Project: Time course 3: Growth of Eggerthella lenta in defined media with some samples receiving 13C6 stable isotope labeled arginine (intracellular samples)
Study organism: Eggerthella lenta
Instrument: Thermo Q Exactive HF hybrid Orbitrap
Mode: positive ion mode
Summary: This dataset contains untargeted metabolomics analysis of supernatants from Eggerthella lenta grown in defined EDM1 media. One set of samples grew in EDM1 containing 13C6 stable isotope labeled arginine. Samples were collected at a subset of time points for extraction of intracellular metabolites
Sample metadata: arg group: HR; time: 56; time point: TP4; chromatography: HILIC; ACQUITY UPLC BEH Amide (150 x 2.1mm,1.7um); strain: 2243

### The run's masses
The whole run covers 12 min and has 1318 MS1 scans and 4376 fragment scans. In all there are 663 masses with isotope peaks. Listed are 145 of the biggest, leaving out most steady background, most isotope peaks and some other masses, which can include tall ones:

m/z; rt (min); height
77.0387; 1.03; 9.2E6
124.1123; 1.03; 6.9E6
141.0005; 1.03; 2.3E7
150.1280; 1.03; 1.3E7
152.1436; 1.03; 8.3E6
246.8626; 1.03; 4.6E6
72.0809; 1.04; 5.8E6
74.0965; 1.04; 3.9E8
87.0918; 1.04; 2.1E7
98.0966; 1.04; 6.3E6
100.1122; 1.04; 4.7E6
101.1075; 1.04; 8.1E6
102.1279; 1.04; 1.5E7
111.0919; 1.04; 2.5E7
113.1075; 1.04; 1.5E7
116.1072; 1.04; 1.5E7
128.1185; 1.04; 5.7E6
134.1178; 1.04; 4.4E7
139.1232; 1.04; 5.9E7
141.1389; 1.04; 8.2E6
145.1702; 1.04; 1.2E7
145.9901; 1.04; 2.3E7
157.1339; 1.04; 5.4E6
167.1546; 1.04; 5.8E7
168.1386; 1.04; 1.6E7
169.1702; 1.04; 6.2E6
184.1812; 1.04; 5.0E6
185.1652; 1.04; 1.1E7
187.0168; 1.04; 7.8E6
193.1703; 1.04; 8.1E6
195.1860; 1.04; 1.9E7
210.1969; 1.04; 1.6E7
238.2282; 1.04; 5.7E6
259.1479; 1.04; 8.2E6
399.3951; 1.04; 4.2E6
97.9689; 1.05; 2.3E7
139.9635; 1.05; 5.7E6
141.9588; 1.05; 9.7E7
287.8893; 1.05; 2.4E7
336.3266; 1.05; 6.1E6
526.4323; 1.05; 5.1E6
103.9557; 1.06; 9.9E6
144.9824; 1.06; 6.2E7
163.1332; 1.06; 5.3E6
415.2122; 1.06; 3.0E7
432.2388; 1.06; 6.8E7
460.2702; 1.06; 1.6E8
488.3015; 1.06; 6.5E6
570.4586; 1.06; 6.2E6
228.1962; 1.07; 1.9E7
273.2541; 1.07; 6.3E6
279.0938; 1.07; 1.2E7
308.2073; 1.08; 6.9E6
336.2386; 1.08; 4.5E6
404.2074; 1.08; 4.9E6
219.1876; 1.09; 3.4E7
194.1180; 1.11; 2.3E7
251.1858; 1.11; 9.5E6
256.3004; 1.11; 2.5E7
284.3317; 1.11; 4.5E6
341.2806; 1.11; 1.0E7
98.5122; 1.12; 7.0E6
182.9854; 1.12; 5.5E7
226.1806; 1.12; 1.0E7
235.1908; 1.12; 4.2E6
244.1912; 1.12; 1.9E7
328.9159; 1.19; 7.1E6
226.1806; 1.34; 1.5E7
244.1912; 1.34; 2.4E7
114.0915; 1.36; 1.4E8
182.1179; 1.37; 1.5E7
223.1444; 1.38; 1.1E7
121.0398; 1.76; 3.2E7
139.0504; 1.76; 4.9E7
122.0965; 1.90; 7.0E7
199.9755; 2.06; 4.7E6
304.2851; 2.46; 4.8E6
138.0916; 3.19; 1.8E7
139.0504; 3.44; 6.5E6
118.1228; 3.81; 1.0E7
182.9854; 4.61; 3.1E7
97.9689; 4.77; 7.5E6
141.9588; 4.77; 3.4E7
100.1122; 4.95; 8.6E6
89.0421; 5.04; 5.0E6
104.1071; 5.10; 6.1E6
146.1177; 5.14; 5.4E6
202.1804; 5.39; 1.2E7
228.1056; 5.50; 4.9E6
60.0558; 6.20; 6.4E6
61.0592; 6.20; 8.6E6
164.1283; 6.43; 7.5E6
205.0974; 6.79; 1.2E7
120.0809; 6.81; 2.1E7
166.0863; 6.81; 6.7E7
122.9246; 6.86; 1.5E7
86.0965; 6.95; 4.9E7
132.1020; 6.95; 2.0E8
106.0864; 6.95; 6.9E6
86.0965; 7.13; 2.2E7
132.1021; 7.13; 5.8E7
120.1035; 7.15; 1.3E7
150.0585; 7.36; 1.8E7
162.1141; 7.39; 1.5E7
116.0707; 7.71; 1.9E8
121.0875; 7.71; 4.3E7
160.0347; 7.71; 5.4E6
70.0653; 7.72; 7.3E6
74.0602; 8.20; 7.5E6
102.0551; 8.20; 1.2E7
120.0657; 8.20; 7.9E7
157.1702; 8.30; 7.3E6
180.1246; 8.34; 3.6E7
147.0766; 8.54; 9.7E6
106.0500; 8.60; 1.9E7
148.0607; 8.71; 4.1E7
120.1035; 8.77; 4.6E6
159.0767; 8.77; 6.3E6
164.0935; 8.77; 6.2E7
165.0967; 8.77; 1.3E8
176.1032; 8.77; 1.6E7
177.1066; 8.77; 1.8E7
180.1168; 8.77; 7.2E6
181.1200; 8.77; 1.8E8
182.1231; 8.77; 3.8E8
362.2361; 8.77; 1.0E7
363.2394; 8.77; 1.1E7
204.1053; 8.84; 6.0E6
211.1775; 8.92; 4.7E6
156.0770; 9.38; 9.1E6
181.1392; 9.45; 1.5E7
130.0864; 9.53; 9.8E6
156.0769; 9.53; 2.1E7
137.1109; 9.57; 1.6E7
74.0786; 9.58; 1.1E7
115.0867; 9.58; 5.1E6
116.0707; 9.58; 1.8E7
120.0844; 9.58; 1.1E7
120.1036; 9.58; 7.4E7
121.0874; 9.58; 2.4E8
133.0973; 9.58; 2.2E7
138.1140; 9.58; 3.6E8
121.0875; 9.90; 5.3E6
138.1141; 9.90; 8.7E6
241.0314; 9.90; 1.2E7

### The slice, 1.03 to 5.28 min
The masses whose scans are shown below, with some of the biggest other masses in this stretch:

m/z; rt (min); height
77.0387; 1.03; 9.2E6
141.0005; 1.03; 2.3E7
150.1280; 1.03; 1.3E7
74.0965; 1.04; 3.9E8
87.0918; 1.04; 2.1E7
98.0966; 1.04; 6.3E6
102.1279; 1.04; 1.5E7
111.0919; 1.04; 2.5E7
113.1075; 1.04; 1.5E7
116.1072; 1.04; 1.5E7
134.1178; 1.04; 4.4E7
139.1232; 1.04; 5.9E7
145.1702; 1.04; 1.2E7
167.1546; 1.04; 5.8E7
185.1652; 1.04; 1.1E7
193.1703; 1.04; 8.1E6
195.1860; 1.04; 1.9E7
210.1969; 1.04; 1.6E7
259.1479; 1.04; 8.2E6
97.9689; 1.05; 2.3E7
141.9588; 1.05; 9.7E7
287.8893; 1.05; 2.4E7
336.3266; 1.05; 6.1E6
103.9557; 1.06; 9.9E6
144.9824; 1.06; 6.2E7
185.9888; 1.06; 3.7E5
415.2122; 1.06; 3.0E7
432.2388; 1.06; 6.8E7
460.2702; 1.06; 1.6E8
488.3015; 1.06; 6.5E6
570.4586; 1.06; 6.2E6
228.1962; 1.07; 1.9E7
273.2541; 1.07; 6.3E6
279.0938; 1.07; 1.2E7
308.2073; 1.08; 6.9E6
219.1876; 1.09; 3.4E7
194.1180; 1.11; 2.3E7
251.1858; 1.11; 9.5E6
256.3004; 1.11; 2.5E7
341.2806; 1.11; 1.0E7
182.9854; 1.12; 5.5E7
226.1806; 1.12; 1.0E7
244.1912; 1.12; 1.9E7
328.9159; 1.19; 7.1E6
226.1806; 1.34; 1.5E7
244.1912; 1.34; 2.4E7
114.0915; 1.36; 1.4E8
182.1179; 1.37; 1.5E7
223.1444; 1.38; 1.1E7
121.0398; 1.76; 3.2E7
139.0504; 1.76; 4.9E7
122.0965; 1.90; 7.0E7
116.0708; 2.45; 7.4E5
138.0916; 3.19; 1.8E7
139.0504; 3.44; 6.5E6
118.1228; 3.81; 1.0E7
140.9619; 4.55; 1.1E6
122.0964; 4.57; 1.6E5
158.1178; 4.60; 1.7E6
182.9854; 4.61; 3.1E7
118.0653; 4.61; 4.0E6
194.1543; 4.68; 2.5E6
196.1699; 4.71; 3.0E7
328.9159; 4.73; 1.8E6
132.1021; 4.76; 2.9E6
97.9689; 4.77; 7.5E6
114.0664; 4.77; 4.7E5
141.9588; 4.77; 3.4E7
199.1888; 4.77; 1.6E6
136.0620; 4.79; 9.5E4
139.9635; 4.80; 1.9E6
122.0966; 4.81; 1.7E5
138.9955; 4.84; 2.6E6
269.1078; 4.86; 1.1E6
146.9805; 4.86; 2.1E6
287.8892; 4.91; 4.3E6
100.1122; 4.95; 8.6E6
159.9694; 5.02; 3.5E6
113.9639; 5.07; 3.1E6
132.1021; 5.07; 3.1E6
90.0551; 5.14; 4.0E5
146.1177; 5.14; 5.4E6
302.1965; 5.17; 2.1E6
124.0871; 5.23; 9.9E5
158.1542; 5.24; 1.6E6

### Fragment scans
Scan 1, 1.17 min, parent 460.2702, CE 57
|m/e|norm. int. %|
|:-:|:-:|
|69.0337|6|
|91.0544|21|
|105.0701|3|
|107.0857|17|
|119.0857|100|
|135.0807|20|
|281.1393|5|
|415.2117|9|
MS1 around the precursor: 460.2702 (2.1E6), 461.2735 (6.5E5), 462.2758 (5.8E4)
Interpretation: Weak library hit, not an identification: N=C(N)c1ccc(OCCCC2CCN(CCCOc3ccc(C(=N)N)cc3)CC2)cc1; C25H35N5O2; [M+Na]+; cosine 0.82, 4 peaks. Ranked ion formulas (unconfirmed): C26H38NO6+ 0.89. If C26H38NO6+: peaks explained: 415.2117 C24H31O6+, 281.1393 C15H21O5+, 135.0807 C9H11O+, 119.0857 C9H11+, 107.0857 C8H11+, 91.0544 C7H7+, 69.0337 C4H5O+.

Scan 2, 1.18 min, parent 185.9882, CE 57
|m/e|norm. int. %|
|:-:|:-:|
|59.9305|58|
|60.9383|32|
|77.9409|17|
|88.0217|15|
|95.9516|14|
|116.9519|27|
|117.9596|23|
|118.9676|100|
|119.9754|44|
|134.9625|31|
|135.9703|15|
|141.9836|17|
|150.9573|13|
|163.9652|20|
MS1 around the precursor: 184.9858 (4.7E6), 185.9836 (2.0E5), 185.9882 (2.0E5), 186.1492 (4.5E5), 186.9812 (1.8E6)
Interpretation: Reads as inorganic or metal-containing ion. Confidence 0.80. The spectrum may be mixed.

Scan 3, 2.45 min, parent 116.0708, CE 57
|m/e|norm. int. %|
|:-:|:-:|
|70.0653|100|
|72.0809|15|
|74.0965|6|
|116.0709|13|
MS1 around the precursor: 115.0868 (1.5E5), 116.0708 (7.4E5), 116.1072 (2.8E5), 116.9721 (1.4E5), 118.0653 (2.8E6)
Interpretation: Likely formula C5H9NO2 ([M+H]+, ion C5H10NO2+). Confidence 0.77. Class: Carboxylic acids and derivatives.
Fragment ions: 70.0653 C4H8N+ (loss of CH2O2) | 72.0809 C4H10N+ (loss of CO2) | 116.0709 C5H10NO2+ (precursor)
Possible structures for C5H9NO2 [M+H]+ (probability): Proline, O=C(O)C1CCCN1, p=34% | not listed, p=66%

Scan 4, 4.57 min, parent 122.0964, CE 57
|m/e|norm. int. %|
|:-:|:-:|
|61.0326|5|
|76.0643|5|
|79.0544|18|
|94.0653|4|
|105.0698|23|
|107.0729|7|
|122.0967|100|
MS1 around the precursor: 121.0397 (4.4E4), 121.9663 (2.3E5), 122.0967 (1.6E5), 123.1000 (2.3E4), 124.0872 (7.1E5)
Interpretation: Likely formula C8H11N ([M+H]+, ion C8H12N+). Confidence 0.98. Class: Benzene and substituted derivatives.
Fragment ions: 79.0544 C6H7+ (loss of C2H5N) | 94.0653 C6H8N+ (loss of C2H4) | 105.0698 C8H9+ (loss of NH3) | 122.0967 C8H12N+ (precursor)
Possible structures for C8H11N [M+H]+ (probability): Phenethylamine, NCCc1ccccc1, p=47% | 2,6-Xylidine, Cc1cccc(C)c1N, p=7% | 2,5-Xylidine, Cc1ccc(C)c(N)c1, p=3% | not listed, p=43%

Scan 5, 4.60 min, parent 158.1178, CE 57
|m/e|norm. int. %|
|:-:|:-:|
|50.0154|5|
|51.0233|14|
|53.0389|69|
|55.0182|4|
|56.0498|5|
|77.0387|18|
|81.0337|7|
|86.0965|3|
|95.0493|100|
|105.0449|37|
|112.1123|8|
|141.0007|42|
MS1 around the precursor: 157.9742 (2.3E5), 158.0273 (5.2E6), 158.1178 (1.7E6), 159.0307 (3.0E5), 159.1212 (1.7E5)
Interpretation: Ion formula C8H16NO2+; adduct and structure open. Confidence 0.98.
Fragment ions: 51.0233 C4H3+ | 53.0389 C4H5+ | 56.0498 C3H6N+ | 77.0387 C6H5+ | 81.0337 C5H5O+ | 95.0493 C6H7O+ | 112.1123 C7H14N+ (loss of CH2O2)

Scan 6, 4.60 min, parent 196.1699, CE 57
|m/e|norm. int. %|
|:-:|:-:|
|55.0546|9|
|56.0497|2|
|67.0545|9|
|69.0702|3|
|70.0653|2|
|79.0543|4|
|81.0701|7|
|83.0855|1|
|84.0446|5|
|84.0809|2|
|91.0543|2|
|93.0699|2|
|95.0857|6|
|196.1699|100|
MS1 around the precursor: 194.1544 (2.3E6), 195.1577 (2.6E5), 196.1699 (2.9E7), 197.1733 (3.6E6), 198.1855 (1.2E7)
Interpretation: Likely formula C12H21NO ([M+H]+, ion C12H22NO+). Confidence 0.74.
Fragment ions: 55.0546 C4H7+ | 56.0497 C3H6N+ | 67.0545 C5H7+ | 69.0702 C5H9+ | 70.0653 C4H8N+ | 79.0543 C6H7+ | 81.0701 C6H9+ | 83.0855 C6H11+ | 84.0446 C4H6NO+ | 84.0809 C5H10N+ | 91.0543 C7H7+ | 93.0699 C7H9+ | 95.0857 C7H11+ | 196.1699 C12H22NO+ (precursor)
Possible structures for C12H21NO [M+H]+ (probability): 5-[(E)-oct-1-enyl]pyrrolidin-2-one, CCCCCCC=CC1CCC(=O)N1, p=16% | not listed, p=84%

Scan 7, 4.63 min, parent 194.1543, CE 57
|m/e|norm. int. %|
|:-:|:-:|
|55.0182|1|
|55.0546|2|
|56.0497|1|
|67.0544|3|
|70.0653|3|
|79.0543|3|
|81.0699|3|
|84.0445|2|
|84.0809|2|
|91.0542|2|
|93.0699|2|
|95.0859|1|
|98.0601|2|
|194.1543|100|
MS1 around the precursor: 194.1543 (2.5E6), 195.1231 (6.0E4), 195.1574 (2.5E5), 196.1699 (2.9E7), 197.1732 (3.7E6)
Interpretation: Likely formula C12H19NO ([M+H]+, ion C12H20NO+). Confidence 0.86.
Fragment ions: 55.0182 C3H3O+ | 55.0546 C4H7+ | 56.0497 C3H6N+ | 67.0544 C5H7+ | 70.0653 C4H8N+ | 79.0543 C6H7+ | 81.0699 C6H9+ | 84.0445 C4H6NO+ | 84.0809 C5H10N+ | 91.0542 C7H7+ | 93.0699 C7H9+ | 95.0859 C7H11+ (loss of C5H9NO) | 98.0601 C5H8NO+ (loss of C7H12) | 194.1543 C12H20NO+ (precursor)
Possible structures for C12H19NO [M+H]+ (probability): 1-azatricyclo[7.3.1.05,13]tridecan-2-one, O=C1CCC2CCCC3CCCN1C32, p=15% | 4-methyl-9-azatricyclo[7.3.0.03,5]dodecan-8-one, CC1C2CCC(=O)N3CCCC3CC12, p=6% | C=CCC1CCCC(=O)N2CCCC12, p=5% | not listed, p=74%

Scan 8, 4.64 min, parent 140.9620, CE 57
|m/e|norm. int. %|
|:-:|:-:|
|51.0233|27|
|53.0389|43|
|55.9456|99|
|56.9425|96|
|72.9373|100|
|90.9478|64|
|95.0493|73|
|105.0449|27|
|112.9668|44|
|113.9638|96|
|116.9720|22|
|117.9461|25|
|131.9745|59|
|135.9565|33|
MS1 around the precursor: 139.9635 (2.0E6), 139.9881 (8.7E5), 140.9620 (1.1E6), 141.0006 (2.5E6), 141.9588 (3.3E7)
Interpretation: Reads as inorganic or metal-containing ion. Confidence 0.80. The spectrum may be mixed.

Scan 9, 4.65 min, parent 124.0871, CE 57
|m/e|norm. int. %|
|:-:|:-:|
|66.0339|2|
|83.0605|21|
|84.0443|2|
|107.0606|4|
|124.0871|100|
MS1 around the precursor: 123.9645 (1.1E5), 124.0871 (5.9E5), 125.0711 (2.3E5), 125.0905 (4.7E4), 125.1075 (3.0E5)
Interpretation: Ion formula C6H10N3+; adduct and structure open. Confidence 1.00.
Fragment ions: 66.0339 C4H4N+ (loss of C2H6N2) | 83.0605 C4H7N2+ (loss of C2H3N) | 107.0606 C6H7N2+ (loss of NH3) | 124.0871 C6H10N3+ (precursor)

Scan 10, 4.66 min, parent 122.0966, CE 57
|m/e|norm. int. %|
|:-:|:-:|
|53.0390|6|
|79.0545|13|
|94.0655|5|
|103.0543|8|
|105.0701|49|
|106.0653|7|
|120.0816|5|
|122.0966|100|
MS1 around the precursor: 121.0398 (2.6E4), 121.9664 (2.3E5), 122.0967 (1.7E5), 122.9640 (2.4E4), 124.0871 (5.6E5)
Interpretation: [M+H]+ of C8H11N, probably Phenethylamine, NCCc1ccccc1. Confidence 0.89. Class: Benzene and substituted derivatives. The spectrum may be mixed.
Fragment ions: 53.0390 C4H5+ (loss of C4H7N) | 79.0545 C6H7+ (loss of C2H5N) | 94.0655 C6H8N+ (loss of C2H4) | 105.0701 C8H9+ (loss of NH3) | 106.0653 C7H8N+ (loss of CH4) | 122.0966 C8H12N+ (precursor)
Possible structures for C8H11N [M+H]+ (probability): Phenethylamine, NCCc1ccccc1, p=89% | not listed, p=11%

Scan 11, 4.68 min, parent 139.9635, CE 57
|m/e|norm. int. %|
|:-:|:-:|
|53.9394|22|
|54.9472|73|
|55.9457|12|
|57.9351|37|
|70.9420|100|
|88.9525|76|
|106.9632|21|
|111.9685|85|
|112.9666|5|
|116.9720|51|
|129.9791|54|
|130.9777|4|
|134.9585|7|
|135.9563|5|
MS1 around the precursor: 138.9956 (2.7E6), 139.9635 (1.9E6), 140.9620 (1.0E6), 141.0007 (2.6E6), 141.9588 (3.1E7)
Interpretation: Reads as inorganic or metal-containing ion. Confidence 0.80.

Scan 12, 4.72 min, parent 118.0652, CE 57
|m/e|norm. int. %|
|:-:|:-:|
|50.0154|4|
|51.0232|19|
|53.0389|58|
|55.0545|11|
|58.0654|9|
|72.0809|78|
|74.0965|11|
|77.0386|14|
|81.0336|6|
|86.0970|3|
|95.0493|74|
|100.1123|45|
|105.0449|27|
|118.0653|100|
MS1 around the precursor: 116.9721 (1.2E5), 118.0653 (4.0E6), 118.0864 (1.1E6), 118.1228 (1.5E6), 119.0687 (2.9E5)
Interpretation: Ion formula C8H8N+; adduct and structure open.

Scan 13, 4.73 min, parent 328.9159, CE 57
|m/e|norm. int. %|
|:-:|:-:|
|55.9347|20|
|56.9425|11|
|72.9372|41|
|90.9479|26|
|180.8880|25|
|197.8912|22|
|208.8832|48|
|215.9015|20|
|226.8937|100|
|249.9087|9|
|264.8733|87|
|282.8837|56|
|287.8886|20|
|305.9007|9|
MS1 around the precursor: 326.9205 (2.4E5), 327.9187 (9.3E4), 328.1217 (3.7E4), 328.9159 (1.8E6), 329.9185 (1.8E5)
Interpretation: Reads as inorganic or metal-containing ion. Confidence 0.80.

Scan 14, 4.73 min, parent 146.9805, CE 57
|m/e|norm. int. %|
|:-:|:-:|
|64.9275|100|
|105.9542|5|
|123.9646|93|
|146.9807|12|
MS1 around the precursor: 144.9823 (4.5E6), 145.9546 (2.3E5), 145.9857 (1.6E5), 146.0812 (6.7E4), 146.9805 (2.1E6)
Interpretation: Reads as inorganic or metal-containing ion. Confidence 0.80.

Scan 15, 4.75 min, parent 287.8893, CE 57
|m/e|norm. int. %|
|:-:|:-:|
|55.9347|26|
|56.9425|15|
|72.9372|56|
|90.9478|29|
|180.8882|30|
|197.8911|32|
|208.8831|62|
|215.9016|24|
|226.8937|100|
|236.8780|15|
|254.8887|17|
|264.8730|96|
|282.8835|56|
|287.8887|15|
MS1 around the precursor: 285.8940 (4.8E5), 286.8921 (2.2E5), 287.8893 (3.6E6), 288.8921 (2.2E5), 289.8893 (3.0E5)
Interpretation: Reads as inorganic or metal-containing ion. Confidence 0.80.

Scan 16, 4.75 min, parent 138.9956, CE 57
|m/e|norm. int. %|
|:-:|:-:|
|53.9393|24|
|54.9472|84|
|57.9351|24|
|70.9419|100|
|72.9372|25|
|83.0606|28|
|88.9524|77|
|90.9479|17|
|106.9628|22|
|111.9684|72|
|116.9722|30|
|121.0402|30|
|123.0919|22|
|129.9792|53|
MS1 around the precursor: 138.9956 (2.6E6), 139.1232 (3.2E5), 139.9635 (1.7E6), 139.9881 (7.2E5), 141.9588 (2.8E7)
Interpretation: Reads as inorganic or metal-containing ion. Confidence 0.80.

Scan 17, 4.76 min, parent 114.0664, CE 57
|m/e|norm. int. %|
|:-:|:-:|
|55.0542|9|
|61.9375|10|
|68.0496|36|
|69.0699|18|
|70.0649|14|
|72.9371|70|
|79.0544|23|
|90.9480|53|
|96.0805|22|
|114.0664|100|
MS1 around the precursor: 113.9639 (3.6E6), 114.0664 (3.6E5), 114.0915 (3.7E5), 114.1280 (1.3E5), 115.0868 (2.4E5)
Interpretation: Best ion formula, uncertain: C4H8N3O+. The spectrum may be mixed.

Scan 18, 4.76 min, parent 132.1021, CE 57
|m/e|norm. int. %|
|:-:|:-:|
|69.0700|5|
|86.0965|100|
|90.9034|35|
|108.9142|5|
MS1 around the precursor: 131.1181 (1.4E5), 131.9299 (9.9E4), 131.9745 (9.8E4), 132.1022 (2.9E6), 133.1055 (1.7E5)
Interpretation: Tentatively Leucine, CC(C)CC(N)C(=O)O or a related isomer (C6H13NO2, [M+H]+). Confidence 0.56. Class: Carboxylic acids and derivatives.
Fragment ions: 69.0700 C5H9+ (loss of CH5NO2) | 86.0965 C5H12N+ (loss of CH2O2)

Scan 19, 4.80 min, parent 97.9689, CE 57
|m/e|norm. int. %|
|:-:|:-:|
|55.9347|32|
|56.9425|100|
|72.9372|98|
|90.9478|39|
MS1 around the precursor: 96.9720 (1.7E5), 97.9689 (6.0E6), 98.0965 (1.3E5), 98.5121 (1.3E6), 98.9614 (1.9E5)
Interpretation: Reads as inorganic or metal-containing ion. Confidence 0.80.

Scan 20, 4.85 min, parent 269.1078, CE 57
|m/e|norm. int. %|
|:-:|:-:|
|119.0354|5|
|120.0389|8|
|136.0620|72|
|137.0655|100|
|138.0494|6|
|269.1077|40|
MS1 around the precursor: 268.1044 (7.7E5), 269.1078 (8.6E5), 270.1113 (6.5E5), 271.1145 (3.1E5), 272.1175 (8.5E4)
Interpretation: Ion formula C10H14N5O4+; adduct and structure open. The selected precursor is its M+1 isotope peak.

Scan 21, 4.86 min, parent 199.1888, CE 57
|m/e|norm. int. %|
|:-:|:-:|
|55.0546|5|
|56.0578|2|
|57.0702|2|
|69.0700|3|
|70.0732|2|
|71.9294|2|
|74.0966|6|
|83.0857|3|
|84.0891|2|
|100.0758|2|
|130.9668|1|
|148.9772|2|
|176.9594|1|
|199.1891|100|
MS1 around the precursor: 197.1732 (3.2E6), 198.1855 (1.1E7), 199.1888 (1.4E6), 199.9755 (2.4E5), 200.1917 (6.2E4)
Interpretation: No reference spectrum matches. Formula: undetermined. Small ions: 74.0966 C4H12N+.

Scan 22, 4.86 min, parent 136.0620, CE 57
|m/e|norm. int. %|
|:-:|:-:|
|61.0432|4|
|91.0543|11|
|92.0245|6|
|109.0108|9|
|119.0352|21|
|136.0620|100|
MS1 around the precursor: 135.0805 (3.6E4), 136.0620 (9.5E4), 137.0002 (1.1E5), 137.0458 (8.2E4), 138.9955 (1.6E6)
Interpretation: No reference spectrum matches. Formula: undetermined. Mass differences fit NH3 to 119.0352. Small ions: 119.0352 C5H3N4+, 92.0245 C4H2N3+, 91.0543 C7H7+.

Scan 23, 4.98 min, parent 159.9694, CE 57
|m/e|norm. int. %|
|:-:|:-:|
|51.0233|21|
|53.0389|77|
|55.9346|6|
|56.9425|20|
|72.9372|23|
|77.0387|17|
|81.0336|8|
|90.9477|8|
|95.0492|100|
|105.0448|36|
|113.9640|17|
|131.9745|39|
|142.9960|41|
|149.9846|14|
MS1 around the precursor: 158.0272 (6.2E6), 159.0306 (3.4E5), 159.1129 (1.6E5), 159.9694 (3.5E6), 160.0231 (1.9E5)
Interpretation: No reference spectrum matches. Formula: undetermined. Mass differences fit CO to 131.9745, CH2O2 to 113.9640.

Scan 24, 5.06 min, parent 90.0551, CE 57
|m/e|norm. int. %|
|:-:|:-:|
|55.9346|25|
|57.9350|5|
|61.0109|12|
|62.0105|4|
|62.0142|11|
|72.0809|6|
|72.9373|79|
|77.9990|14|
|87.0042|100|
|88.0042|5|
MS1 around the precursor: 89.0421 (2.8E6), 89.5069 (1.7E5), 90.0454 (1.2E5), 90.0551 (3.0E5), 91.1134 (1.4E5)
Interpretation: Ion formula C3H8NO2+; adduct and structure open. Some main peaks are unassigned, so the spectrum may be mixed. The spectrum may be mixed.

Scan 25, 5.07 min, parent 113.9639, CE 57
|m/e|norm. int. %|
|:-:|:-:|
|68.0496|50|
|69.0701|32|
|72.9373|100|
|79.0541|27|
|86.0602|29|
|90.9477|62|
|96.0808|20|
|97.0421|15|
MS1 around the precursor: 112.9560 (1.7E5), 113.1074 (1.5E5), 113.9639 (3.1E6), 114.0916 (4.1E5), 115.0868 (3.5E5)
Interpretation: Likely iron adduct ion: FeC2H4NO+. Confidence 0.97.

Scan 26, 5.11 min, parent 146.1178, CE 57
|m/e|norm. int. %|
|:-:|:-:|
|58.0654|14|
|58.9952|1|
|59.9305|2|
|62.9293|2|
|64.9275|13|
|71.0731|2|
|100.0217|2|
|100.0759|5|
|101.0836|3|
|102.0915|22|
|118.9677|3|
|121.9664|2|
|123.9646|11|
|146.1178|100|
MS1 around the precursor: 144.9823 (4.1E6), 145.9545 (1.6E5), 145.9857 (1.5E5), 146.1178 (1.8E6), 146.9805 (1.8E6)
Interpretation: [M]+ of C7H16NO2; best candidate, uncertain: 2-(4-methylmorpholin-4-ium-4-yl)ethanol, C[N+]1(CCO)CCOCC1. Confidence 0.68.
Fragment ions: 58.0654 C3H8N+ (loss of C4H8O2) | 100.0759 C5H10NO+ (loss of C2H6O) | 102.0915 C5H12NO+ (loss of C2H4O) | 146.1178 C7H16NO2+ (precursor)
Possible structures for C7H16NO2 [M]+ (probability): 2-(4-methylmorpholin-4-ium-4-yl)ethanol, C[N+]1(CCO)CCOCC1, p=68% | not listed, p=32%

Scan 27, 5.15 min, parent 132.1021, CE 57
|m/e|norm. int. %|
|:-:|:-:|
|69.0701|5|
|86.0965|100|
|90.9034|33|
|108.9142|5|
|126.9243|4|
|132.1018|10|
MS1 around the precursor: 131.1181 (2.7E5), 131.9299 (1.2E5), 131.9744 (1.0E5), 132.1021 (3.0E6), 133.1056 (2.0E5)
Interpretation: Tentatively Leucine, CC(C)CC(N)C(=O)O or a related isomer (C6H13NO2, [M+H]+). Confidence 0.55. Class: Carboxylic acids and derivatives.
Fragment ions: 69.0701 C5H9+ (loss of CH5NO2) | 86.0965 C5H12N+ (loss of CH2O2) | 132.1018 C6H14NO2+ (precursor)

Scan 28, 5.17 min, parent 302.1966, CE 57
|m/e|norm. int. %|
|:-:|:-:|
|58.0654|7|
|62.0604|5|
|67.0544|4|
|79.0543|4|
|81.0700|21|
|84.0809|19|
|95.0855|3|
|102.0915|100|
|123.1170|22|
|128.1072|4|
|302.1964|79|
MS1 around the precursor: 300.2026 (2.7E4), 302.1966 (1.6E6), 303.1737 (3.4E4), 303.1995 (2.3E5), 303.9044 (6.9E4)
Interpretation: [M+H]+ of C15H27NO5; best candidate, uncertain: CC1(C)CC(OC(=O)CCC(=O)O)CC(C)(C)N1CCO. Confidence 0.63.
Fragment ions: 58.0654 C3H8N+ | 62.0604 C2H8NO+ | 79.0543 C6H7+ | 81.0700 C6H9+ | 84.0809 C5H10N+ | 102.0915 C5H12NO+ | 123.1170 C9H15+ | 128.1072 C7H14NO+ | 302.1964 C15H28NO5+ (precursor)
Possible structures for C15H27NO5 [M+H]+ (probability): CC1(C)CC(OC(=O)CCC(=O)O)CC(C)(C)N1CCO, p=63% | CC1(C)CC(O)CC(C)(C)N1CCOC(=O)CCC(=O)O, p=5% | CCON1C(C)(C)CC(OC(=O)CCC(=O)O)CC1(C)C, p=4% | CC(O)N1C(C)(C)CC(OC(=O)CCC(=O)O)CC1(C)C, p=3% | not listed, p=25%

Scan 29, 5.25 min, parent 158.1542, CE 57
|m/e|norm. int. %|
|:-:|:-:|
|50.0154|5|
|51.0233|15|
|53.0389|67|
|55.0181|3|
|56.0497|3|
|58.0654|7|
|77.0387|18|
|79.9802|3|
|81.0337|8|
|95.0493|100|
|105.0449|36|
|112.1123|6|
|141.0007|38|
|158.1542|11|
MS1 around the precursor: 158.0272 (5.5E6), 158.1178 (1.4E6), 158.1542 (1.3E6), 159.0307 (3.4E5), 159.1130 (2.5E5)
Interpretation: Best ion formula, uncertain: C9H20NO+. This spectrum alone may not be enough to confirm it. Some main peaks are unassigned, so the spectrum may be mixed. The spectrum may be mixed.

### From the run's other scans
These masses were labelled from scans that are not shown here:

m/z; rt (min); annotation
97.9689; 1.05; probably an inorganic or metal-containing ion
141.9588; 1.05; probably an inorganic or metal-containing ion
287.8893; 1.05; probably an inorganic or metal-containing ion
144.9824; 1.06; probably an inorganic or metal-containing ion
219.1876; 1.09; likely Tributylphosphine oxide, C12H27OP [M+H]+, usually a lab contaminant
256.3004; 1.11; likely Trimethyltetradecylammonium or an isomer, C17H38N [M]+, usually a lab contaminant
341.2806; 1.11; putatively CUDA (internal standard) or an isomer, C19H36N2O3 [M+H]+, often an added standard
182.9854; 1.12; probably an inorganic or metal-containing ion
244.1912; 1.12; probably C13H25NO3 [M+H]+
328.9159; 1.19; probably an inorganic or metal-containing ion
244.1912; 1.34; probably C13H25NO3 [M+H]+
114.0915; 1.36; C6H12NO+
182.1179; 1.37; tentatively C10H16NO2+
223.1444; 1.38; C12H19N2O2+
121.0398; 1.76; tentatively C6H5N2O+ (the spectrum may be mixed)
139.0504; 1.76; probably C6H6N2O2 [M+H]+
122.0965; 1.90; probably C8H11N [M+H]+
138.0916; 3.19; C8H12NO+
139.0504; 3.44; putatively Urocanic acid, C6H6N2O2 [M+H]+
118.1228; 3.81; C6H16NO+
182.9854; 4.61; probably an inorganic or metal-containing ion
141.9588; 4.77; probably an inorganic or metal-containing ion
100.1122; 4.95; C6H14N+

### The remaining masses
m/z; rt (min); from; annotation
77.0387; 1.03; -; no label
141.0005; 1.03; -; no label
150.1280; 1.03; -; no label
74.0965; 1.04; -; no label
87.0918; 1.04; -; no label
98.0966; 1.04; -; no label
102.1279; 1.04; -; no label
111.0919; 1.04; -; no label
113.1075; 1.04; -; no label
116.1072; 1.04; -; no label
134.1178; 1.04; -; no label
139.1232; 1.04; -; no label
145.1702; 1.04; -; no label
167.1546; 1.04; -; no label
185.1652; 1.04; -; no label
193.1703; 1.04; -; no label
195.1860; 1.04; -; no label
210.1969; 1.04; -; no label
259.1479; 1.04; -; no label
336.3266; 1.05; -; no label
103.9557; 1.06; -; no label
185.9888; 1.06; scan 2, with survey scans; probably an isotope peak of 182.9854
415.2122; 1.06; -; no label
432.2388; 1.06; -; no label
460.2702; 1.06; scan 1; no label
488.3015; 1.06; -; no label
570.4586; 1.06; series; likely an ethoxylated polymer, in a series with steps of C2H4O
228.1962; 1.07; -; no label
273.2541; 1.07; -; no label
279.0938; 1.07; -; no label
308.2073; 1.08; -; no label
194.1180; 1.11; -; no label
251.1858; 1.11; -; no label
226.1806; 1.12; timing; probably [M+H-H2O]+ of the molecule that gives 244.1912 (C13H25NO3)
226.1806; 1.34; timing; probably [M+H-H2O]+ of the molecule that gives 244.1912 (C13H25NO3)
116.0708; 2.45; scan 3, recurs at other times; probably C5H9NO2 [M+H]+ (perhaps background, or a peak's tail)
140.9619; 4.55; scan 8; probably an inorganic or metal-containing ion
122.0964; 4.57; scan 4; probably C8H11N [M+H]+
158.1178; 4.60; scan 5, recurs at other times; C8H16NO2+ (perhaps background, or a peak's tail)
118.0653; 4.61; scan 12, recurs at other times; probably C8H8N+ (perhaps background, or a peak's tail)
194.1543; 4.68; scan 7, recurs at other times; probably C12H19NO [M+H]+ (perhaps background, or a peak's tail)
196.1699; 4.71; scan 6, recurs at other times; probably C12H21NO [M+H]+ (perhaps background, or a peak's tail)
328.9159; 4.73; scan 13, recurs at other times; probably an inorganic or metal-containing ion (perhaps background, or a peak's tail)
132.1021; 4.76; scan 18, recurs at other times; tentatively Leucine or an isomer, C6H13NO2 [M+H]+ (perhaps background, or a peak's tail)
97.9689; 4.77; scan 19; probably an inorganic or metal-containing ion
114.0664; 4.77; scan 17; tentatively C4H8N3O+ (the spectrum may be mixed)
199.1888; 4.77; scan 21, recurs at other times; no label (perhaps background, or a peak's tail)
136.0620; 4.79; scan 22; no label
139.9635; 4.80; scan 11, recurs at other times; probably an inorganic or metal-containing ion (perhaps background, or a peak's tail)
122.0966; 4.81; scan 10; likely Phenethylamine, C8H11N [M+H]+ (the spectrum may be mixed)
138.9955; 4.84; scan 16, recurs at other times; probably an inorganic or metal-containing ion (perhaps background, or a peak's tail)
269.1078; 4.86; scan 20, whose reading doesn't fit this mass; no label
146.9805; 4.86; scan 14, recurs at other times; probably an inorganic or metal-containing ion (perhaps background, or a peak's tail)
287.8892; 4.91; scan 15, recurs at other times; probably an inorganic or metal-containing ion (perhaps background, or a peak's tail)
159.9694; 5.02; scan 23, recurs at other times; no label (perhaps background, or a peak's tail)
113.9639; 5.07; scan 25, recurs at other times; probably an iron adduct ion (perhaps background, or a peak's tail)
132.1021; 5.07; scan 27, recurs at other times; tentatively Leucine or an isomer, C6H13NO2 [M+H]+ (perhaps background, or a peak's tail)
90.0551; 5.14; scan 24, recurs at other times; probably C3H8NO2+ (the spectrum may be mixed) (perhaps background, or a peak's tail)
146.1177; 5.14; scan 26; tentatively 2-(4-methylmorpholin-4-ium-4-yl)ethanol, C7H16NO2 [M]+
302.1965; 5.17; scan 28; tentatively CC1(C)CC(OC(=O)CCC(=O)O)CC(C)(C)N1CCO, C15H27NO5 [M+H]+, usually a lab contaminant
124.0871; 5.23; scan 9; C6H10N3+
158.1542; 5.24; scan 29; tentatively C9H20NO+ (the spectrum may be mixed)

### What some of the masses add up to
- At 1.12 min, 2 masses probably come from one molecule, C13H25NO3: 244.1912 [M+H]+ and 226.1806 [M+H-H2O]+.
- At 1.34 min, 2 masses probably come from one molecule, C13H25NO3: 244.1912 [M+H]+ and 226.1806 [M+H-H2O]+.